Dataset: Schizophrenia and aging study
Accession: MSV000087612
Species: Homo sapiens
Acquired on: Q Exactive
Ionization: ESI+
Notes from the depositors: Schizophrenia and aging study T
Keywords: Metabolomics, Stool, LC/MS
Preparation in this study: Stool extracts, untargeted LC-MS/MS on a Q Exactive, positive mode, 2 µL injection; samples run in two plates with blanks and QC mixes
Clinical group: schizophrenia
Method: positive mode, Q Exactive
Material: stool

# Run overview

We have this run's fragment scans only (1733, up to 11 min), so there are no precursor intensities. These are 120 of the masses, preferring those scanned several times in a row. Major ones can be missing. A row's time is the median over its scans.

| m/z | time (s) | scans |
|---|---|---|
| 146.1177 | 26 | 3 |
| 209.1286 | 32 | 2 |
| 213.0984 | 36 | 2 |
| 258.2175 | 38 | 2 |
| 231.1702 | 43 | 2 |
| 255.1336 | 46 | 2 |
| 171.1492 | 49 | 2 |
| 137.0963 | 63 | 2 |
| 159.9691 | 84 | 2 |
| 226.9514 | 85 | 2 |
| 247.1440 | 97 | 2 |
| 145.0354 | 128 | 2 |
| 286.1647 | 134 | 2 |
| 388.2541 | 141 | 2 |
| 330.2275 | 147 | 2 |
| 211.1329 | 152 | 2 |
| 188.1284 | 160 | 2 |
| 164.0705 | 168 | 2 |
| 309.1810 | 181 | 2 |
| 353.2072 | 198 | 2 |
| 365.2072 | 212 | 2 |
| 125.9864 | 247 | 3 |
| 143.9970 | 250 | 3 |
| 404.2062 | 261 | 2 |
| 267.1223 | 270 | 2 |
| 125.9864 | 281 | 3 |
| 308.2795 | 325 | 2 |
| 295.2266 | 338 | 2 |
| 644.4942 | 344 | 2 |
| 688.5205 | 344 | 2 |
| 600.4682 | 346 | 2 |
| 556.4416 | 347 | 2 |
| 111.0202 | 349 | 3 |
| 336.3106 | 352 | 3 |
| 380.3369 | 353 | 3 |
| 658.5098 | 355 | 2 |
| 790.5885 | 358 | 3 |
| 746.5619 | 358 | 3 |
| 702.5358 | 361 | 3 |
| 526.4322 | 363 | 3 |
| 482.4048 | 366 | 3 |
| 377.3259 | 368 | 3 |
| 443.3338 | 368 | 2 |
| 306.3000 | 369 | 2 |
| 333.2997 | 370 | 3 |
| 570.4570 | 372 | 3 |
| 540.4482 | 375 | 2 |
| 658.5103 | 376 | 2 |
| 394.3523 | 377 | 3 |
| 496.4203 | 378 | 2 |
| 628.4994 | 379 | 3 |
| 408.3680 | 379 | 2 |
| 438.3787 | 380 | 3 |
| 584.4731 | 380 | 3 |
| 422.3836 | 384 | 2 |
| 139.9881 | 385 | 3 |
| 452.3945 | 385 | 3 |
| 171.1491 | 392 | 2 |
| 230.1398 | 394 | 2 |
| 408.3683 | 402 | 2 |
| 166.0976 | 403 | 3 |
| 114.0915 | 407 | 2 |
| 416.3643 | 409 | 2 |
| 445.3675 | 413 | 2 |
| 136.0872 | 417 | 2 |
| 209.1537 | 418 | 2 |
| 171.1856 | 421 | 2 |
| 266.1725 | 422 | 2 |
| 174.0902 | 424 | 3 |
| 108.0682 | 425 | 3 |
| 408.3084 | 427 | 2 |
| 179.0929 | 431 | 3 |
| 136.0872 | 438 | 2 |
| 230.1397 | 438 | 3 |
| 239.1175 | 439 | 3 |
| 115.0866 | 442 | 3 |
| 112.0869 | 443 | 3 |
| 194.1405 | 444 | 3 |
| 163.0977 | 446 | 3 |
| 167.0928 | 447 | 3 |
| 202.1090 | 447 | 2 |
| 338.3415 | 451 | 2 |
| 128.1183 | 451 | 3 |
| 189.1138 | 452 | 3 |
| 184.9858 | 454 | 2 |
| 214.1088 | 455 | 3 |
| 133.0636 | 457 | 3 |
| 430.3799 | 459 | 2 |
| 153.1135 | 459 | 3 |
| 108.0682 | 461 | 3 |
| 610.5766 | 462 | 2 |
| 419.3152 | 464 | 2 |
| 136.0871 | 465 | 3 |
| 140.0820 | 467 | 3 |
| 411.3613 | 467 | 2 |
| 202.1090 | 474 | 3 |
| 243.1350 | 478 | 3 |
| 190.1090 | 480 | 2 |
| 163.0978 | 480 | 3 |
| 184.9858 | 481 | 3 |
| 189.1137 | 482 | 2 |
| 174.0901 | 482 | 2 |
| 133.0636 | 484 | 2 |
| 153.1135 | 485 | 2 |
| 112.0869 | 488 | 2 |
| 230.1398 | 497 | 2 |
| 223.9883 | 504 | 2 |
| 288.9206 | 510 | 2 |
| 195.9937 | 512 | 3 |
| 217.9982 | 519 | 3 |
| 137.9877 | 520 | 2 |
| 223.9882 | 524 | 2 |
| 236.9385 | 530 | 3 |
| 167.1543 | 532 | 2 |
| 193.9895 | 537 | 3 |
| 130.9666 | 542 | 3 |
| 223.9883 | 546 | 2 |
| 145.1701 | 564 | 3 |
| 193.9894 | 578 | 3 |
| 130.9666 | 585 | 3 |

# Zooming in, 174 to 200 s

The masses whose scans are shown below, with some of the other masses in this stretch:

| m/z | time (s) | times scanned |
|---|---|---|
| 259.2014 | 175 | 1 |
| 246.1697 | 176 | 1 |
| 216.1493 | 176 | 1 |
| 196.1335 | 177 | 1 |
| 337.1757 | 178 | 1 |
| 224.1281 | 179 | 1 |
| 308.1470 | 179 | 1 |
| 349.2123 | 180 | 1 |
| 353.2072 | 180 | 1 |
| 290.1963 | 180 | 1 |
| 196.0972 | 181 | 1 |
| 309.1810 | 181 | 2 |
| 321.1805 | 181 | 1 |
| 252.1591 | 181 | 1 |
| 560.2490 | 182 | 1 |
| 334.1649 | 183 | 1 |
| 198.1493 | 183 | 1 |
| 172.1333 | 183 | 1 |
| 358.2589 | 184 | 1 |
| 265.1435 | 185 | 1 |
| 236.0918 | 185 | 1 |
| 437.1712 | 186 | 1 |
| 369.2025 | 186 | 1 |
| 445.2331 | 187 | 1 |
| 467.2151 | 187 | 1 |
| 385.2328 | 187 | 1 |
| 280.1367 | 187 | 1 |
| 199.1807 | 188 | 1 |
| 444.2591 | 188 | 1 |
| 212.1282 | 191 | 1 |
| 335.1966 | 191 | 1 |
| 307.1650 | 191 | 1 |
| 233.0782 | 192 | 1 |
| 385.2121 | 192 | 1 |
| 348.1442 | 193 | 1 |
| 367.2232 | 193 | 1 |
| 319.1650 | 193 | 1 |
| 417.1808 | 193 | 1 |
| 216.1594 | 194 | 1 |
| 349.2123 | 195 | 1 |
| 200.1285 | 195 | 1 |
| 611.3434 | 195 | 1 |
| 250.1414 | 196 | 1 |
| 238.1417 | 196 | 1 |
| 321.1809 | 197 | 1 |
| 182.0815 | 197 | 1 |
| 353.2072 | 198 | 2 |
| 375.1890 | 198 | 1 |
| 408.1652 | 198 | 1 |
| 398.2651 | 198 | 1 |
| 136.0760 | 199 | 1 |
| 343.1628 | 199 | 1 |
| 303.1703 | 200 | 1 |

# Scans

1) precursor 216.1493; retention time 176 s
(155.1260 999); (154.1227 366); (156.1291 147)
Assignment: Ion formula probably C13H18N3+. Much of the strong signal is not assigned to this ion.

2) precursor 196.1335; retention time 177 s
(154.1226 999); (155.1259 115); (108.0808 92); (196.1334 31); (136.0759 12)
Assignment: Ion formula probably C11H18NO2+.
Assigned peaks:
  108.0808 C7H10N+
  154.1226 C9H16NO+
  196.1334 precursor

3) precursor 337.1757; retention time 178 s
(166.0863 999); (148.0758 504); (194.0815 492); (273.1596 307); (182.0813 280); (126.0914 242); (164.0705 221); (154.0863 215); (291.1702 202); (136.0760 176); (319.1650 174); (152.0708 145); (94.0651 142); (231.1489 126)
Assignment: Ion C17H25N2O5+, likely [M+H]+ of C17H24N2O5; structure open.
Assigned peaks:
  94.0651 C6H8N+
  126.0914 C7H12NO+
  136.0760 C8H10NO+
  148.0758 C9H10NO+
  152.0708 C8H10NO2+
  154.0863 C8H12NO2+
  164.0705 C9H10NO2+
  166.0863 C9H12NO2+
  182.0813 C9H12NO3+
  194.0815 C10H12NO3+
  231.1489 C14H19N2O+
  273.1596 C16H21N2O2+
  291.1702 C16H23N2O3+
  319.1650 C17H23N2O4+

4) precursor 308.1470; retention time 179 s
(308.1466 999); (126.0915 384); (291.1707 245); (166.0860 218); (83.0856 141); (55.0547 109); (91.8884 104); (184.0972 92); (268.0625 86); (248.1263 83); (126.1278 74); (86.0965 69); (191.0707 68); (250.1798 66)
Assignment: Composition C14H23NNaO5+; not identified further. This ion alone may not settle the call.
Assigned peaks:
  55.0547 C4H7+
  83.0856 C6H11+
  86.0965 C5H12N+
  126.0915 C7H12NO+
  126.1278 C8H16N+
  166.0860 C9H12NO2+
  184.0972 C9H14NO3+
  191.0707 C11H11O3+
  248.1263 C12H19NNaO3+
  308.1466 precursor

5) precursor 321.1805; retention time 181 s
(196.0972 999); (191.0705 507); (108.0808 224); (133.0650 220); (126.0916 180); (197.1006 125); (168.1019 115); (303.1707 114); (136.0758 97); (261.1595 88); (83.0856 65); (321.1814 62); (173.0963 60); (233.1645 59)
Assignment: Ion formula probably C17H25N2O4+.
Assigned peaks:
  83.0856 C6H11+
  108.0808 C7H10N+
  126.0916 C7H12NO+
  133.0650 C9H9O+
  136.0758 C8H10NO+
  168.1019 C9H14NO2+
  173.0963 C12H13O+
  191.0705 C11H11O3+
  196.0972 C10H14NO3+
  233.1645 C14H21N2O+
  261.1595 C15H21N2O2+
  303.1707 C17H23N2O3+
  321.1814 precursor

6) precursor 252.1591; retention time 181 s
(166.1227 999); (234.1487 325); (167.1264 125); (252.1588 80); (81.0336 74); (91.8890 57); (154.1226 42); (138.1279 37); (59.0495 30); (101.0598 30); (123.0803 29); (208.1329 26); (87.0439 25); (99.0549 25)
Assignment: Ion C14H22NO3+, likely [M+H]+ of C14H21NO3; structure open.
Assigned peaks:
  81.0336 C5H5O+
  154.1226 C9H16NO+
  166.1227 C10H16NO+
  234.1487 C14H20NO2+
  252.1588 precursor

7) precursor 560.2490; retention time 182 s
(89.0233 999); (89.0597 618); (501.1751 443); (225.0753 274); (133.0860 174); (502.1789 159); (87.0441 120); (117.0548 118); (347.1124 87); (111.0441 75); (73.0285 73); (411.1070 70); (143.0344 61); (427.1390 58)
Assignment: Ion formula probably C29H38NO10+.
Assigned peaks:
  73.0285 C3H5O2+
  87.0441 C4H7O2+
  89.0233 C3H5O3+
  89.0597 C4H9O2+
  111.0441 C6H7O2+
  117.0548 C5H9O3+
  133.0860 C6H13O3+
  143.0344 C6H7O4+
  225.0753 C11H13O5+
  347.1124 C18H19O7+
  427.1390 C23H23O8+
  501.1751 C26H29O10+

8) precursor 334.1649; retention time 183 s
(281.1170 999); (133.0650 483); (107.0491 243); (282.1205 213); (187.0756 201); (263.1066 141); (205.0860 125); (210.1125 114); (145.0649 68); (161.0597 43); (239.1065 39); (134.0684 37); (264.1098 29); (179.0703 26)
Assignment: Ion C18H24NO5+, likely [M+NH4]+ of C18H20O5; structure open.
Assigned peaks:
  107.0491 C7H7O+
  133.0650 C9H9O+
  145.0649 C10H9O+
  161.0597 C10H9O2+
  187.0756 C12H11O2+
  205.0860 C12H13O3+
  210.1125 C11H16NO3+
  263.1066 C18H15O2+
  281.1170 C18H17O3+

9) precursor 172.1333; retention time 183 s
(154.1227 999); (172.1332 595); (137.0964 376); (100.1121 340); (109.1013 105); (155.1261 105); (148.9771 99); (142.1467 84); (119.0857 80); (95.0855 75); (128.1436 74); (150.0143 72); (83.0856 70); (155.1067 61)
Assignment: Tentative: gabapentin (C9H17NO2, [M+H]+), C1CCCCC1(CN)CC(=O)O, or a close isomer.
Assigned peaks:
  95.0855 C7H11+
  109.1013 C8H13+
  119.0857 C9H11+
  137.0964 C9H13O+
  154.1227 C9H16NO+
  155.1067 C9H15O2+
  172.1332 precursor

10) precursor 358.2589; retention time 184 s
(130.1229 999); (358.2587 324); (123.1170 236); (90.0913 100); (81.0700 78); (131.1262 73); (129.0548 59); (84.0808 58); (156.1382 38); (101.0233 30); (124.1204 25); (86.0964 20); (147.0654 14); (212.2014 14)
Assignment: Ion C19H36NO5+, likely [M+H]+ of C19H35NO5; structure open.
Assigned peaks:
  81.0700 C6H9+
  84.0808 C5H10N+
  90.0913 C4H12NO+
  123.1170 C9H15+
  129.0548 C6H9O3+
  130.1229 C7H16NO+
  358.2587 precursor

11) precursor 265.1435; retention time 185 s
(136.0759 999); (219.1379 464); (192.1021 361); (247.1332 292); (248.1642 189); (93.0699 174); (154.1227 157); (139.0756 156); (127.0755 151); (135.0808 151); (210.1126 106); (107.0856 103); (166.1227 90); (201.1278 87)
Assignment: Composition C15H21O4+; not identified further. Much of the strong signal is not assigned to this ion.

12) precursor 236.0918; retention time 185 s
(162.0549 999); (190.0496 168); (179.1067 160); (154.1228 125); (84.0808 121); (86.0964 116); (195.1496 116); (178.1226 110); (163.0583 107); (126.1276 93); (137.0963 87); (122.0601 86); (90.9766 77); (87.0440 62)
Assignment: Ion C12H14NO4+, likely [M+H]+ of C12H13NO4; structure open.
Assigned peaks:
  84.0808 C5H10N+
  87.0440 C4H7O2+
  122.0601 C7H8NO+
  137.0963 C9H13O+
  162.0549 C9H8NO2+
  190.0496 C10H8NO3+

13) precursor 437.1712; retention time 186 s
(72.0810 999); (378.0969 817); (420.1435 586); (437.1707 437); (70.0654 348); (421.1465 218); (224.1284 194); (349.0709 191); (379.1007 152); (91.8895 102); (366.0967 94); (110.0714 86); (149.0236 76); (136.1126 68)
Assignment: Ion formula probably C24H25N2O6+.
Assigned peaks:
  70.0654 C4H8N+
  72.0810 C4H10N+
  136.1126 C9H14N+
  149.0236 C8H5O3+
  224.1284 C12H18NO3+
  349.0709 C20H13O6+
  366.0967 C20H16NO6+
  378.0969 C21H16NO6+
  420.1435 C24H22NO6+
  437.1707 precursor

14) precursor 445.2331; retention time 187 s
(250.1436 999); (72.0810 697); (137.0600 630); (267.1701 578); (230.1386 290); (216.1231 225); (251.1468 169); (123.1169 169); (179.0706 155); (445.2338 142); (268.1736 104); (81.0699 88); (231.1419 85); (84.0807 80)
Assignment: [M+H]+ of C24H32N2O6; best candidate, uncertain: JBIR-94, COc1cc(CCC(=O)NCCCCNC(=O)CCc2ccc(O)c(OC)c2)ccc1O. Likely class: Phenols.
Assigned peaks:
  72.0810 C4H10N+
  81.0699 C6H9+
  84.0807 C5H10N+
  123.1169 C9H15+
  137.0600 C8H9O2+
  179.0706 C10H11O3+
  216.1231 C10H18NO4+
  230.1386 C11H20NO4+
  250.1436 C14H20NO3+
  267.1701 C14H23N2O3+
  445.2338 precursor
Structure candidates for C24H32N2O6 [M+H]+, most likely first:
  0.66 JBIR-94, COc1cc(CCC(=O)NCCCCNC(=O)CCc2ccc(O)c(OC)c2)ccc1O
  0.34 other

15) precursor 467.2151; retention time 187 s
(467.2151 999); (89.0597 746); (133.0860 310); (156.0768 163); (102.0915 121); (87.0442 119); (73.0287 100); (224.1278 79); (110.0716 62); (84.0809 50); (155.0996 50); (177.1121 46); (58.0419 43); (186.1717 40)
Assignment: Appears at about the same time as scan 14, and the two masses fit one molecule, C24H32N2O6, as [M+H]+ there and [M+Na]+ here. [M+Na]+ of C24H32N2O6; best candidate, uncertain: JBIR-94, COc1cc(CCC(=O)NCCCCNC(=O)CCc2ccc(O)c(OC)c2)ccc1O. This ion alone may not settle the call.
Assigned peaks:
  73.0287 C3H5O2+
  84.0809 C5H10N+
  87.0442 C4H7O2+
  102.0915 C5H12NO+
  224.1278 C12H18NO3+
  467.2151 precursor

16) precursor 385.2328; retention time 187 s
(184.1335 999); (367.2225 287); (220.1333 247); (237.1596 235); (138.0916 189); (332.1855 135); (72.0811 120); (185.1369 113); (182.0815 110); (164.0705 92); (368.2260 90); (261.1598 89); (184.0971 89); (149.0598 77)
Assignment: Formula C19H32N2O6 ([M+H]+), rings plus double bonds: 5. No structure assigned.
Assigned peaks:
  72.0811 C4H10N+
  138.0916 C8H12NO+
  149.0598 C9H9O2+
  164.0705 C9H10NO2+
  182.0815 C9H12NO3+
  184.0971 C9H14NO3+
  184.1335 C10H18NO2+
  220.1333 C13H18NO2+
  237.1596 C13H21N2O2+
  332.1855 C19H26NO4+
  367.2225 C19H31N2O5+

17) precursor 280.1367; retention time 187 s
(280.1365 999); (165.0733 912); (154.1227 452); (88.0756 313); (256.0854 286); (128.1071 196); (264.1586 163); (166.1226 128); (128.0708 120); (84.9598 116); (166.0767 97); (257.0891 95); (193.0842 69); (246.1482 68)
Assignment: Likely 2-Methyl-4'-(methylthio)-2-morpholinopropiophenone, CSc1ccc(C(=O)C(C)(C)N2CCOCC2)cc1 (C15H21NO2S, [M+H]+).
Assigned peaks:
  88.0756 C4H10NO+ (*N1CCOCC1)
  128.0708 C6H10NO2+
  128.1071 C7H14NO+ (*C(C)(C)N1CCOCC1)
  154.1227 C9H16NO+
  165.0733 C10H13S+
  166.1226 C10H16NO+
  246.1482 C15H20NO2+
  280.1365 precursor
Structure candidates for C15H21NO2S [M+H]+, most likely first:
  0.83 2-Methyl-4'-(methylthio)-2-morpholinopropiophenone, CSc1ccc(C(=O)C(C)(C)N2CCOCC2)cc1
  0.17 other

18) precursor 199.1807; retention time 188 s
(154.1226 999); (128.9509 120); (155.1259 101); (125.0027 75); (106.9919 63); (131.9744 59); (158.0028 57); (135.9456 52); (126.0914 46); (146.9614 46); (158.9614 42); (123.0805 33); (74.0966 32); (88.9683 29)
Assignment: Ion formula probably C11H23N2O+. This ion alone may not settle the call.
Assigned peaks:
  126.0914 C7H12NO+
  154.1226 C9H16NO+

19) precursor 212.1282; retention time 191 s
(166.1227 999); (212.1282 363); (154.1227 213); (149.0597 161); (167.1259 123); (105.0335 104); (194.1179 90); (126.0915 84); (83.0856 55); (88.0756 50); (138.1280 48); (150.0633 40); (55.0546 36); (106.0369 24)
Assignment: Ion C11H18NO3+, likely [M+H]+ of C11H17NO3; structure open. Likely class: Carboxylic acids and derivatives.
Assigned peaks:
  83.0856 C6H11+
  88.0756 C4H10NO+
  105.0335 C7H5O+
  126.0915 C7H12NO+
  138.1280 C9H16N+
  149.0597 C9H9O2+
  154.1227 C9H16NO+
  166.1227 C10H16NO+
  194.1179 C11H16NO2+
  212.1282 precursor

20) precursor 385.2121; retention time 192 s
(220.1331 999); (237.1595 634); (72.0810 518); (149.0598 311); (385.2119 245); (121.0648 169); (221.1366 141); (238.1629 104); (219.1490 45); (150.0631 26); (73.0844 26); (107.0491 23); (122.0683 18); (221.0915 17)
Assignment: Composition C22H29N2O4+; not identified further.
Assigned peaks:
  72.0810 C4H10N+
  121.0648 C8H9O+
  149.0598 C9H9O2+
  219.1490 C13H19N2O+
  220.1331 C13H18NO2+
  237.1595 C13H21N2O2+
  385.2119 precursor

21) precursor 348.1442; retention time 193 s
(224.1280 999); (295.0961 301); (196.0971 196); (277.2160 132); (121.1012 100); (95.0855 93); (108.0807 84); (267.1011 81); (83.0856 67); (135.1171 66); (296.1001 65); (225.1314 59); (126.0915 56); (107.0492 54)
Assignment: Ion formula probably C18H22NO6+.
Assigned peaks:
  83.0856 C6H11+
  95.0855 C7H11+
  107.0492 C7H7O+
  108.0807 C7H10N+
  121.1012 C9H13+
  126.0915 C7H12NO+
  135.1171 C10H15+
  196.0971 C10H14NO3+
  224.1280 C12H18NO3+
  267.1011 C17H15O3+
  295.0961 C18H15O4+

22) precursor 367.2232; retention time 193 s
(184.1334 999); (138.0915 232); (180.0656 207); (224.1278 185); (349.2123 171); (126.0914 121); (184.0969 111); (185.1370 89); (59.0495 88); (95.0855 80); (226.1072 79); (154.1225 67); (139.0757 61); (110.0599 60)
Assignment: Best formula C19H30N2O5 as [M+H]+; not identified further.
Assigned peaks:
  59.0495 C3H7O+
  95.0855 C7H11+
  110.0599 C6H8NO+
  126.0914 C7H12NO+
  138.0915 C8H12NO+
  139.0757 C8H11O2+
  154.1225 C9H16NO+
  180.0656 C9H10NO3+
  184.0969 C9H14NO3+
  184.1334 C10H18NO2+
  224.1278 C12H18NO3+
  226.1072 C11H16NO4+
  349.2123 C19H29N2O4+

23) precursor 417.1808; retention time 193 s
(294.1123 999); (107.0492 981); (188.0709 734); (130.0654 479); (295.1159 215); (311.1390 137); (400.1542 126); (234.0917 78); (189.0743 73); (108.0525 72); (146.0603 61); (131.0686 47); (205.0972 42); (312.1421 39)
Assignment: Ion C25H25N2O4+, likely [M+H]+ of C25H24N2O4; structure open.
Assigned peaks:
  107.0492 C7H7O+
  130.0654 C9H8N+
  146.0603 C9H8NO+
  188.0709 C11H10NO2+
  205.0972 C11H13N2O2+
  234.0917 C16H12NO+
  294.1123 C18H16NO3+
  311.1390 C18H19N2O3+
  400.1542 C25H22NO4+

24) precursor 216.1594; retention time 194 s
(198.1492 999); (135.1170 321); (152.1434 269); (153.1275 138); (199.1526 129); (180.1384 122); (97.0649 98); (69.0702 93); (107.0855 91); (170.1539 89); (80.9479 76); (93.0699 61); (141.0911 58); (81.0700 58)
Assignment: Ion C11H22NO3+, likely [M+H]+ of C11H21NO3; structure open.
Assigned peaks:
  69.0702 C5H9+
  81.0700 C6H9+
  93.0699 C7H9+
  97.0649 C6H9O+
  107.0855 C8H11+
  135.1170 C10H15+
  141.0911 C8H13O2+
  152.1434 C10H18N+
  153.1275 C10H17O+
  170.1539 C10H20NO+
  180.1384 C11H18NO+
  198.1492 C11H20NO2+
Structure candidates for C11H21NO3 [M+H]+, most likely first:
  0.19 11-amino-11-oxoundecanoic acid, NC(=O)CCCCCCCCCC(=O)O (in silico)
  0.03 11-amino-2-oxoundecanoic acid, NCCCCCCCCCC(=O)C(=O)O
  0.78 other

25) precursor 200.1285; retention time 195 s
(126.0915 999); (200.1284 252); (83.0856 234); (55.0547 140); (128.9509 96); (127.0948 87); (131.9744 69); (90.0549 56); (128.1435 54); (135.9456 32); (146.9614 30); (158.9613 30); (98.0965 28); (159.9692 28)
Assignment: Composition C10H18NO3+; not identified further.
Assigned peaks:
  55.0547 C4H7+
  83.0856 C6H11+
  90.0549 C3H8NO2+
  126.0915 C7H12NO+
  128.1435 C8H18N+
  200.1284 precursor

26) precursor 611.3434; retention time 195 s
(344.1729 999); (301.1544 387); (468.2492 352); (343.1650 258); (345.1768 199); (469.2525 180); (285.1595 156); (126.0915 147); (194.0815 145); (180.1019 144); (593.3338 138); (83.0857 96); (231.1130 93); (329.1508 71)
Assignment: Ion C33H47N4O7+, likely [M+H]+ of C33H46N4O7; structure open. Likely class: Tetrapyrroles and derivatives.
Assigned peaks:
  83.0857 C6H11+
  126.0915 C7H12NO+
  180.1019 C10H14NO2+
  194.0815 C10H12NO3+
  231.1130 C13H15N2O2+
  285.1595 C17H21N2O2+
  301.1544 C17H21N2O3+
  343.1650 C19H23N2O4+
  344.1729 C19H24N2O4+•
  468.2492 C26H34N3O5+
  593.3338 C33H45N4O6+

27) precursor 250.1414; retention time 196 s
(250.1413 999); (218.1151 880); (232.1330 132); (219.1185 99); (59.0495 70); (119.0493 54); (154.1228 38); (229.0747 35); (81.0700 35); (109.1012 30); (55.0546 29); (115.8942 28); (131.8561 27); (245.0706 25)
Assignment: Ion formula probably C12H21NNaO3+.
Assigned peaks:
  59.0495 C3H7O+
  119.0493 C8H7O+
  154.1228 C9H16NO+
  218.1151 C11H17NNaO2+
  250.1413 precursor

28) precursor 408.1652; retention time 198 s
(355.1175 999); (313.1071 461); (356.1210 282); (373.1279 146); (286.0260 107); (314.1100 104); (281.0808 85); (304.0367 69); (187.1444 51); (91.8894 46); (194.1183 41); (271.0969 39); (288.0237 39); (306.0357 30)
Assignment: Ion C20H26NO8+, likely [M+NH4]+ of C20H22O8; structure open.
Assigned peaks:
  194.1183 C11H16NO2+
  281.0808 C17H13O4+
  313.1071 C18H17O5+
  355.1175 C20H19O6+
  373.1279 C20H21O7+
Structure candidates for C20H22O8 [M+NH4]+, most likely first:
  0.34 COc1cc(CCC(=O)O)cc(-c2cc(CCC(=O)O)cc(OC)c2O)c1O
  0.05 COc1ccc(-c2c(C(=O)O)cc(OC)c(OC)c2OC)c(CCC(=O)O)c1
  0.61 other

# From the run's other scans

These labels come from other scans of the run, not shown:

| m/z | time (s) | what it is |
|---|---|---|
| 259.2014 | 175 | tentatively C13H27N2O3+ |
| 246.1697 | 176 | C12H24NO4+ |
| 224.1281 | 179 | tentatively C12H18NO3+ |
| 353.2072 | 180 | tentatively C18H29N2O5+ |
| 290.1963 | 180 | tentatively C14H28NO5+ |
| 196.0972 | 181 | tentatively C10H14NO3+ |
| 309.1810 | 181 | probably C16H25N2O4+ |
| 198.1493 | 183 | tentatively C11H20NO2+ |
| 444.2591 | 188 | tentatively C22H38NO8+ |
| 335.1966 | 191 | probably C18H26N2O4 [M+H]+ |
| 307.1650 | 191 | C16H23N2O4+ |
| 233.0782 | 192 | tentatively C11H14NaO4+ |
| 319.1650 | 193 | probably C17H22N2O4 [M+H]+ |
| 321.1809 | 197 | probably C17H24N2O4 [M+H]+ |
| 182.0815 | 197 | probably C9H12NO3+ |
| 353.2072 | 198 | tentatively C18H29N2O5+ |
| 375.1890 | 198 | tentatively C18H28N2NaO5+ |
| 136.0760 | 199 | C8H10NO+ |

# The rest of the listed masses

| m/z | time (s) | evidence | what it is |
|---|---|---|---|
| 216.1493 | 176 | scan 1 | tentatively C13H18N3+ (the spectrum may be mixed) |
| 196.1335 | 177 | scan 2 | tentatively C11H18NO2+ |
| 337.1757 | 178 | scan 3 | probably C17H24N2O5 [M+H]+ |
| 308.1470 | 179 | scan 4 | probably C14H23NNaO5+ |
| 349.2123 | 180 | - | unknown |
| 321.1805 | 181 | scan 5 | tentatively C17H25N2O4+ |
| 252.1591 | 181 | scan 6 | probably C14H21NO3 [M+H]+ |
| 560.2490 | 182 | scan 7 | tentatively C29H38NO10+ |
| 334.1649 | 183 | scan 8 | probably C18H20O5 [M+NH4]+ |
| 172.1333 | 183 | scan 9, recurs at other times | tentatively gabapentin or an isomer, C9H17NO2 [M+H]+ (perhaps background, or a peak's tail) |
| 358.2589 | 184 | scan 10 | probably C19H35NO5 [M+H]+ |
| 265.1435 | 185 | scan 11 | probably C15H21O4+ (the spectrum may be mixed) |
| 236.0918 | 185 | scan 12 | probably C12H13NO4 [M+H]+ |
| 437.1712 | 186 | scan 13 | tentatively C24H25N2O6+ |
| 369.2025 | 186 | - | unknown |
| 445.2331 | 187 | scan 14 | tentatively JBIR-94, C24H32N2O6 [M+H]+ |
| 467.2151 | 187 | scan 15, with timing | probably [M+Na]+ of the molecule that gives 445.2331 (tentatively JBIR-94) |
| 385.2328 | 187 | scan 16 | probably C19H32N2O6 [M+H]+ |
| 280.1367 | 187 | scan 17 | likely 2-Methyl-4'-(methylthio)-2-morpholinopropiophenone, C15H21NO2S [M+H]+, usually a lab contaminant |
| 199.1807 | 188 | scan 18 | tentatively C11H23N2O+ |
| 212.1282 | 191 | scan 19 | probably C11H17NO3 [M+H]+ |
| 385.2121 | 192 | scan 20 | C22H29N2O4+ |
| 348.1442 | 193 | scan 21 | tentatively C18H22NO6+ |
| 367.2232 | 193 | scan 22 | probably C19H30N2O5 [M+H]+ |
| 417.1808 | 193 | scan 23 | probably C25H24N2O4 [M+H]+ |
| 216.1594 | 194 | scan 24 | probably C11H21NO3 [M+H]+ |
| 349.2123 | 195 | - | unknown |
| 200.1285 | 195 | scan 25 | C10H18NO3+ |
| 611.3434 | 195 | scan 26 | probably C33H46N4O7 [M+H]+ |
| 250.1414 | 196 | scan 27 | tentatively C12H21NNaO3+ |
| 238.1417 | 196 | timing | probably [M+Na]+ of the molecule that gives 216.1594 (C11H21NO3) |
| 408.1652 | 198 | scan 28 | probably C20H22O8 [M+NH4]+ |
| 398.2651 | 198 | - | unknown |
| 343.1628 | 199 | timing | probably [M+Na]+ of the molecule that gives 321.1809 (C17H24N2O4) |
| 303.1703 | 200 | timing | probably [M+H-H2O]+ of the molecule that gives 321.1809 (C17H24N2O4) |

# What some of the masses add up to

- At 187 s, 2 masses probably come from one molecule, tentatively JBIR-94 (C24H32N2O6): 445.2331 [M+H]+ and 467.2151 [M+Na]+.
- At 194 s, 2 masses probably come from one molecule, C11H21NO3: 216.1594 [M+H]+ and 238.1417 [M+Na]+.
- At 197 s, 3 masses probably come from one molecule, C17H24N2O4: 321.1809 [M+H]+, 343.1628 [M+Na]+ and 303.1703 [M+H-H2O]+.